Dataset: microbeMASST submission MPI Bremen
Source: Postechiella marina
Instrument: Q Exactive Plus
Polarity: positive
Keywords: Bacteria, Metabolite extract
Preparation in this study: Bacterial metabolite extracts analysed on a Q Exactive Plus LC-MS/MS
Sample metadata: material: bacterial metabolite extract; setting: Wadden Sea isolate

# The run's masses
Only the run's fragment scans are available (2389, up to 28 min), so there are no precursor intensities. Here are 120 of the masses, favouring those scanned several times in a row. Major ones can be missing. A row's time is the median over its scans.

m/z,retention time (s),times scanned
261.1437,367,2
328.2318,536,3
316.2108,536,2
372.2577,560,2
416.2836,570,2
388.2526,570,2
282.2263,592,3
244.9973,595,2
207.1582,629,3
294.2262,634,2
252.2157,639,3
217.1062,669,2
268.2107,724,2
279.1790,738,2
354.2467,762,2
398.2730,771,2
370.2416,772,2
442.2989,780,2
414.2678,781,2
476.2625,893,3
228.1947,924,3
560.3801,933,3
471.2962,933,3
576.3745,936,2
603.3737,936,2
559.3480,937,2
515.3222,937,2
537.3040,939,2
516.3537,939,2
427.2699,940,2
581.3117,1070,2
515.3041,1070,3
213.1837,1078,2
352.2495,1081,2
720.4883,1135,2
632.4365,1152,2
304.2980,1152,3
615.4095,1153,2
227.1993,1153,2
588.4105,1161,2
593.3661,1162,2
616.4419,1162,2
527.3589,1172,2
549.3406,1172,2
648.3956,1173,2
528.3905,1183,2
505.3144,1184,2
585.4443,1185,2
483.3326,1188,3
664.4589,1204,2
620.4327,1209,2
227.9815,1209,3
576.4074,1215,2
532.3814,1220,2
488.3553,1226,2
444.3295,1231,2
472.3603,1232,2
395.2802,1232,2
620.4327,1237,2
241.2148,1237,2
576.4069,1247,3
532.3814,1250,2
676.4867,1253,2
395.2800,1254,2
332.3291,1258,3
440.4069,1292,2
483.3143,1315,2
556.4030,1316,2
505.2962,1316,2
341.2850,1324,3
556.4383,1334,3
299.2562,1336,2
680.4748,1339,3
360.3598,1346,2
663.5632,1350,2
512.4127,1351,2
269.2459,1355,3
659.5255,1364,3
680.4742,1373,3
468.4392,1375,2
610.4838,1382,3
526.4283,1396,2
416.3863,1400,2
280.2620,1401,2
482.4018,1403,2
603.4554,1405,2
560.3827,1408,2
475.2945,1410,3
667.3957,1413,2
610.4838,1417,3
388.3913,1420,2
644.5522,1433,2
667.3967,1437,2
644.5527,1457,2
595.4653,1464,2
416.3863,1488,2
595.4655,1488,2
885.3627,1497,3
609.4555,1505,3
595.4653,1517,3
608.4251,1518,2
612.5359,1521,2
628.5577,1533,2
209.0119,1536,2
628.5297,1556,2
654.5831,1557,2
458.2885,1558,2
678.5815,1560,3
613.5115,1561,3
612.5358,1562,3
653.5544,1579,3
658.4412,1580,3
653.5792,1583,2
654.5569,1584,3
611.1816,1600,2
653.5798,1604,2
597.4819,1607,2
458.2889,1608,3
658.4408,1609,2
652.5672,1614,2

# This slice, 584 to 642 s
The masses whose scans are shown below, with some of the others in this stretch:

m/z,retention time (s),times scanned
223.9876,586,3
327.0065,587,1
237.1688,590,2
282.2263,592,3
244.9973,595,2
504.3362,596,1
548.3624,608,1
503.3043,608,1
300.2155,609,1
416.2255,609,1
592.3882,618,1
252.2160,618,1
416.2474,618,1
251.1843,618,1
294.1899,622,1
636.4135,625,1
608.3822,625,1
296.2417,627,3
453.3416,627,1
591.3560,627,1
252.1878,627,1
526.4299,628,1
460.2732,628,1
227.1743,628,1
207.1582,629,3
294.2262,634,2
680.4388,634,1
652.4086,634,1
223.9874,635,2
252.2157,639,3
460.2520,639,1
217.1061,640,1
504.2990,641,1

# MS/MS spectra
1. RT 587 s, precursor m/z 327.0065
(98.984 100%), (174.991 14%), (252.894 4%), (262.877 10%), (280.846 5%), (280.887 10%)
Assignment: Likely formula C9H18Cl3O4P ([M+H]+, ion C9H19Cl3O4P+).

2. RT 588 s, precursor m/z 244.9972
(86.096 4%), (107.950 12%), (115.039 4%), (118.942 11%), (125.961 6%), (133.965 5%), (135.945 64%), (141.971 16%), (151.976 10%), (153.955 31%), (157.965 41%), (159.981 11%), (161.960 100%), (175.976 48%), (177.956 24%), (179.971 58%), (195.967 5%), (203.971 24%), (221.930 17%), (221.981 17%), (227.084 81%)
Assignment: Reads as inorganic or metal-containing ion. Confidence 0.80.

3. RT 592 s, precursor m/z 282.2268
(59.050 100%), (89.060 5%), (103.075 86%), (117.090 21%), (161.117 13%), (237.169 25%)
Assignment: Likely formula C13H28O5 ([M+NH4]+, ion C13H32NO5+). Confidence 0.70. Class: Organooxygen compounds.
Peaks: 237.169 = C11H25O5+ (loss of C2H7N) | 117.090 = C6H13O2+ | 103.075 = C5H11O2+ | 89.060 = C4H9O2+ | 59.050 = C3H7O+

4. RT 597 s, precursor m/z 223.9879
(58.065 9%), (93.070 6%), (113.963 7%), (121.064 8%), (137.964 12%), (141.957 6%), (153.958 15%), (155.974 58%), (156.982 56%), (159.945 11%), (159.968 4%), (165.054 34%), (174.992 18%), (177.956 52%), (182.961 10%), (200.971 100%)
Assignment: Reads as inorganic or metal-containing ion. Confidence 0.80.

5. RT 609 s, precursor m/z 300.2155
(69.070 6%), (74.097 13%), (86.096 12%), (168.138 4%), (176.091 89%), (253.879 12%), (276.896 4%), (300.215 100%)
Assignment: Tentative formulas, best first: C16H30NO4+ 0.82. If right, neutral C16H29NO4, [M+H]+. Under C16H30NO4+: peaks explained: 176.091 C7H14NO4+, 168.138 C10H18NO+, 86.096 C5H12N+, 74.097 C4H12N+, 69.070 C5H9+.

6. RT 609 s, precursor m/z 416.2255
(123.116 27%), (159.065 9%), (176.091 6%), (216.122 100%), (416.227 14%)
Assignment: Likely formula C20H33NO8 ([M+H]+, ion C20H34NO8+). Confidence 0.81.
Possible structures for C20H33NO8 [M+H]+ (probability): COC(=O)CCC(=O)OCCN1C(C)(C)CC(OC(=O)CCC(=O)O)CC1(C)C (in silico), p=0.13 | none of these, p=0.87
Peaks: 416.227 = C20H34NO8+ (precursor) | 216.122 = C10H18NO4+ | 176.091 = C7H14NO4+ | 159.065 = C7H11O4+ | 123.116 = C9H15+

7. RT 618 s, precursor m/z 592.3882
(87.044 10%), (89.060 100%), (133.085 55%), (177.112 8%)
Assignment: Likely formula C26H54O13 ([M+NH4]+, ion C26H58NO13+). Confidence 0.76. Class: Organooxygen compounds.
Possible structures for C26H54O13 [M+NH4]+ (probability): CCOCCOCCOCCOCCOCCOCCOCCOCCOCCOCCOCCOCCO, p=0.43 | OCCOCCOCCOCCOCCOCCCCOCCOCCOCCOCCOCCOCCO, p=0.05 | none of these, p=0.52
Peaks: 177.112 = C8H17O4+ | 133.085 = C6H13O3+ | 89.060 = C4H9O2+ | 87.044 = C4H7O2+

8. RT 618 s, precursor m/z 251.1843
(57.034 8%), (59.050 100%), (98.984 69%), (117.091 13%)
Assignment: [M+H]+ of C12H26O5; a weak lead is Tetrapropylene glycol, CC(O)COC(C)COC(C)COC(C)CO or something close to it. Confidence 0.51. Class: Organooxygen compounds.
Possible structures for C12H26O5 [M+H]+ (probability): Tetrapropylene glycol, CC(O)COC(C)COC(C)COC(C)CO, p=0.28 | 3-[3-[3-(3-hydroxypropoxy)propoxy]propoxy]propan-1-ol, OCCCOCCCOCCCOCCCO, p=0.10 | CC(O)COCC(C)OC(C)COCC(C)O, p=0.06 | CC(O)COC(C)COCC(C)OCC(C)O, p=0.06 | 1-[2-[2-(2-hydroxypropoxy)propoxy]propoxy]propan-2-ol, CC(O)COCC(C)OCC(C)OCC(C)O, p=0.06 | none of these, p=0.44
Peaks: 117.091 = C6H13O2+ | 59.050 = C3H7O+ | 57.034 = C3H5O+

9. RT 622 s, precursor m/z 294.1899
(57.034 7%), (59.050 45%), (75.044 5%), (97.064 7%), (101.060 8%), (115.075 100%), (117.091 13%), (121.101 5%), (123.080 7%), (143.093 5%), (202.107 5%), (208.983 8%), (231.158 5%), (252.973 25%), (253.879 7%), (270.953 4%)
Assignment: Likely formula C13H24O6 ([M+NH4]+, ion C13H28NO6+). Confidence 0.74.
Peaks: 231.158 = C12H23O4+ (loss of CH5NO2) | 123.080 = C8H11O+ | 121.101 = C9H13+ | 117.091 = C6H13O2+ | 115.075 = C6H11O2+ | 101.060 = C5H9O2+ | 97.064 = C6H9O+ | 75.044 = C3H7O2+ | 59.050 = C3H7O+ | 57.034 = C3H5O+

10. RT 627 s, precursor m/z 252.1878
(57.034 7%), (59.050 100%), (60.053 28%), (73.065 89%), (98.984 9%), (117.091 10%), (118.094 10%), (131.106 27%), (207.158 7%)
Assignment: Unknown.

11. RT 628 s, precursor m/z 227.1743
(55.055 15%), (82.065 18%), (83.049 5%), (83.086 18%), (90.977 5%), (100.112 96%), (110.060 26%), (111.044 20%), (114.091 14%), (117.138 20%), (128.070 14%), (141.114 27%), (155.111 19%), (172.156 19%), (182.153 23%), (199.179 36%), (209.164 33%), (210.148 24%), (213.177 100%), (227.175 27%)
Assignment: Likely formula C12H22N2O2 ([M+H]+, ion C12H23N2O2+). Confidence 0.73.
Possible structures for C12H22N2O2 [M+H]+ (probability): 1,8-diazacyclotetradecane-2,7-dione, O=C1CCCCC(=O)NCCCCCCN1, p=0.42 | none of these, p=0.58
Peaks: 227.175 = C12H23N2O2+ (precursor) | 210.148 = C12H20NO2+ (loss of NH3) | 209.164 = C12H21N2O+ (loss of H2O) | 199.179 = C11H23N2O+ (loss of CO) | 182.153 = C11H20NO+ (loss of CH3NO) | 128.070 = C6H10NO2+ (loss of C6H13N) | 117.138 = C6H17N2+ | 114.091 = C6H12NO+ | 111.044 = C6H7O2+ | 110.060 = C6H8NO+ | 100.112 = C6H14N+ | 83.086 = C6H11+ | 83.049 = C5H7O+ | 82.065 = C5H8N+ | 55.055 = C4H7+

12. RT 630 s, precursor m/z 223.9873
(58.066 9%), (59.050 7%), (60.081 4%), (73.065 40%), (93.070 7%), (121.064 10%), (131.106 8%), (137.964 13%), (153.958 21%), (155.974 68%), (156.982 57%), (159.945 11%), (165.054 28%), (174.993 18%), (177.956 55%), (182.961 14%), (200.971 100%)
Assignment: Reads as inorganic or metal-containing ion. Confidence 0.80.

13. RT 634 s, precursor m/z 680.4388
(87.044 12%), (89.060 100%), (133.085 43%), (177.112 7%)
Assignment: Likely formula C30H62O15 ([M+NH4]+, ion C30H66NO15+). Confidence 0.87. Class: Organooxygen compounds.
Possible structures for C30H62O15 [M+NH4]+ (probability): CCOCCOCCOCCOCCOCCOCCOCCOCCOCCOCCOCCOCCOCCOCCO, p=0.43 | OCCOCCOCCOCCOCCOCCOCCCCOCCOCCOCCOCCOCCOCCOCCO, p=0.17 | none of these, p=0.40
Peaks: 177.112 = C8H17O4+ | 133.085 = C6H13O3+ | 89.060 = C4H9O2+ | 87.044 = C4H7O2+

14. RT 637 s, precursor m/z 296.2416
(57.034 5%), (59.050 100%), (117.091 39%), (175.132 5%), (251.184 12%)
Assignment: Likely formula C14H30O5 ([M+NH4]+, ion C14H34NO5+). Confidence 0.71.
Possible structures for C14H30O5 [M+NH4]+ (probability): CCOCC(C)OCC(C)OCC(C)OCC(C)O, p=0.27 | 2-[2-[2-(2-ethoxypropoxy)propoxy]propoxy]propan-1-ol, CCOC(C)COC(C)COC(C)COC(C)CO, p=0.08 | CCOCCCOCCCOCCCOCCCO (in silico), p=0.03 | none of these, p=0.62
Peaks: 251.184 = C12H27O5+ (loss of C2H7N) | 117.091 = C6H13O2+ | 59.050 = C3H7O+ | 57.034 = C3H5O+

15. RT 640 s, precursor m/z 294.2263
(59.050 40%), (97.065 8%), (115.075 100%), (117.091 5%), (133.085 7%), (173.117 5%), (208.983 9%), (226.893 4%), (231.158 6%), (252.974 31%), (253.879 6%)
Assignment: Likely formula C14H28O5 ([M+NH4]+, ion C14H32NO5+). Confidence 0.94.
Peaks: 231.158 = C12H23O4+ | 133.085 = C6H13O3+ | 117.091 = C6H13O2+ | 115.075 = C6H11O2+ | 97.065 = C6H9O+ | 59.050 = C3H7O+

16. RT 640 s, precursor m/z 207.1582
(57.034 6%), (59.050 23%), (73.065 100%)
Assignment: Likely formula C10H22O4 ([M+H]+, ion C10H23O4+). Confidence 0.96. Class: Organooxygen compounds.
Possible structures for C10H22O4 [M+H]+ (probability): COCC(C)OCC(C)OCC(C)O, p=0.37 | 2-[2-(2-methoxypropoxy)propoxy]propan-1-ol, COC(C)COC(C)COC(C)CO, p=0.07 | 1-[2-(2-methoxypropoxy)propoxy]propan-2-ol, COC(C)COC(C)COCC(C)O, p=0.05 | none of these, p=0.51
Peaks: 73.065 = C4H9O+ | 59.050 = C3H7O+ | 57.034 = C3H5O+

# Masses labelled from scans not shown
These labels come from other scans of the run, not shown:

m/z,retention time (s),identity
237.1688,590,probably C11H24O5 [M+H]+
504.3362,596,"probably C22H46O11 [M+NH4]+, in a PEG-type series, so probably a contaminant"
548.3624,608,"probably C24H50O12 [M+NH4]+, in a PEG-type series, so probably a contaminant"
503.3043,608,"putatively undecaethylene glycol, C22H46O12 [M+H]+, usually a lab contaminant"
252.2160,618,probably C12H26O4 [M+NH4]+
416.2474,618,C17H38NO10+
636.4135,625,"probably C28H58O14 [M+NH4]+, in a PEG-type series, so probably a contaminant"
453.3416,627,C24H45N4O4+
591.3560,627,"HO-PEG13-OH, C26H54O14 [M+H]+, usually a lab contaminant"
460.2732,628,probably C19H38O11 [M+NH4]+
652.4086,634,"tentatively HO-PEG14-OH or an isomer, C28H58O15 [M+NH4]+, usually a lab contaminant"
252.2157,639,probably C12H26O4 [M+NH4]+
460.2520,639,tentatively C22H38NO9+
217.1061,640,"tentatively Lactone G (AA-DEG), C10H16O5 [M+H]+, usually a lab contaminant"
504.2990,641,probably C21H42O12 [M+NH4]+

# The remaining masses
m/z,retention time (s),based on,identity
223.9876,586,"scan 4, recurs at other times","probably an inorganic or metal-containing ion (perhaps background, or a peak's tail)"
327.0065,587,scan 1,probably C9H18Cl3O4P [M+H]+
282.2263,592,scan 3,probably C13H28O5 [M+NH4]+
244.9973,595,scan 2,probably an inorganic or metal-containing ion
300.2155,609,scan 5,not assigned
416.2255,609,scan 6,probably C20H33NO8 [M+H]+
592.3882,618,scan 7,"probably C26H54O13 [M+NH4]+, in a PEG-type series, so probably a contaminant"
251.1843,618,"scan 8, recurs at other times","tentatively Tetrapropylene glycol or an isomer, C12H26O5 [M+H]+, usually a lab contaminant (perhaps background, or a peak's tail)"
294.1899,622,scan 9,probably C13H24O6 [M+NH4]+
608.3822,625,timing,"probably [M+NH4]+ of the molecule that gives 591.3560 (HO-PEG13-OH), usually a lab contaminant"
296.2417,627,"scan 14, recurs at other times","probably C14H30O5 [M+NH4]+ (perhaps background, or a peak's tail)"
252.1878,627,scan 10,not assigned
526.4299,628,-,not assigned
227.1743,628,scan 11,probably C12H22N2O2 [M+H]+
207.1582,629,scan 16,probably C10H22O4 [M+H]+
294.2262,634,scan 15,probably C14H28O5 [M+NH4]+
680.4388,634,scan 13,"probably C30H62O15 [M+NH4]+, in a PEG-type series, so probably a contaminant"
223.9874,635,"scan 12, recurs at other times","probably an inorganic or metal-containing ion (perhaps background, or a peak's tail)"

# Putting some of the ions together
- At 627 s, 2 masses probably come from one molecule, HO-PEG13-OH (C26H54O14), usually a lab contaminant: 591.3560 [M+H]+ and 608.3822 [M+NH4]+.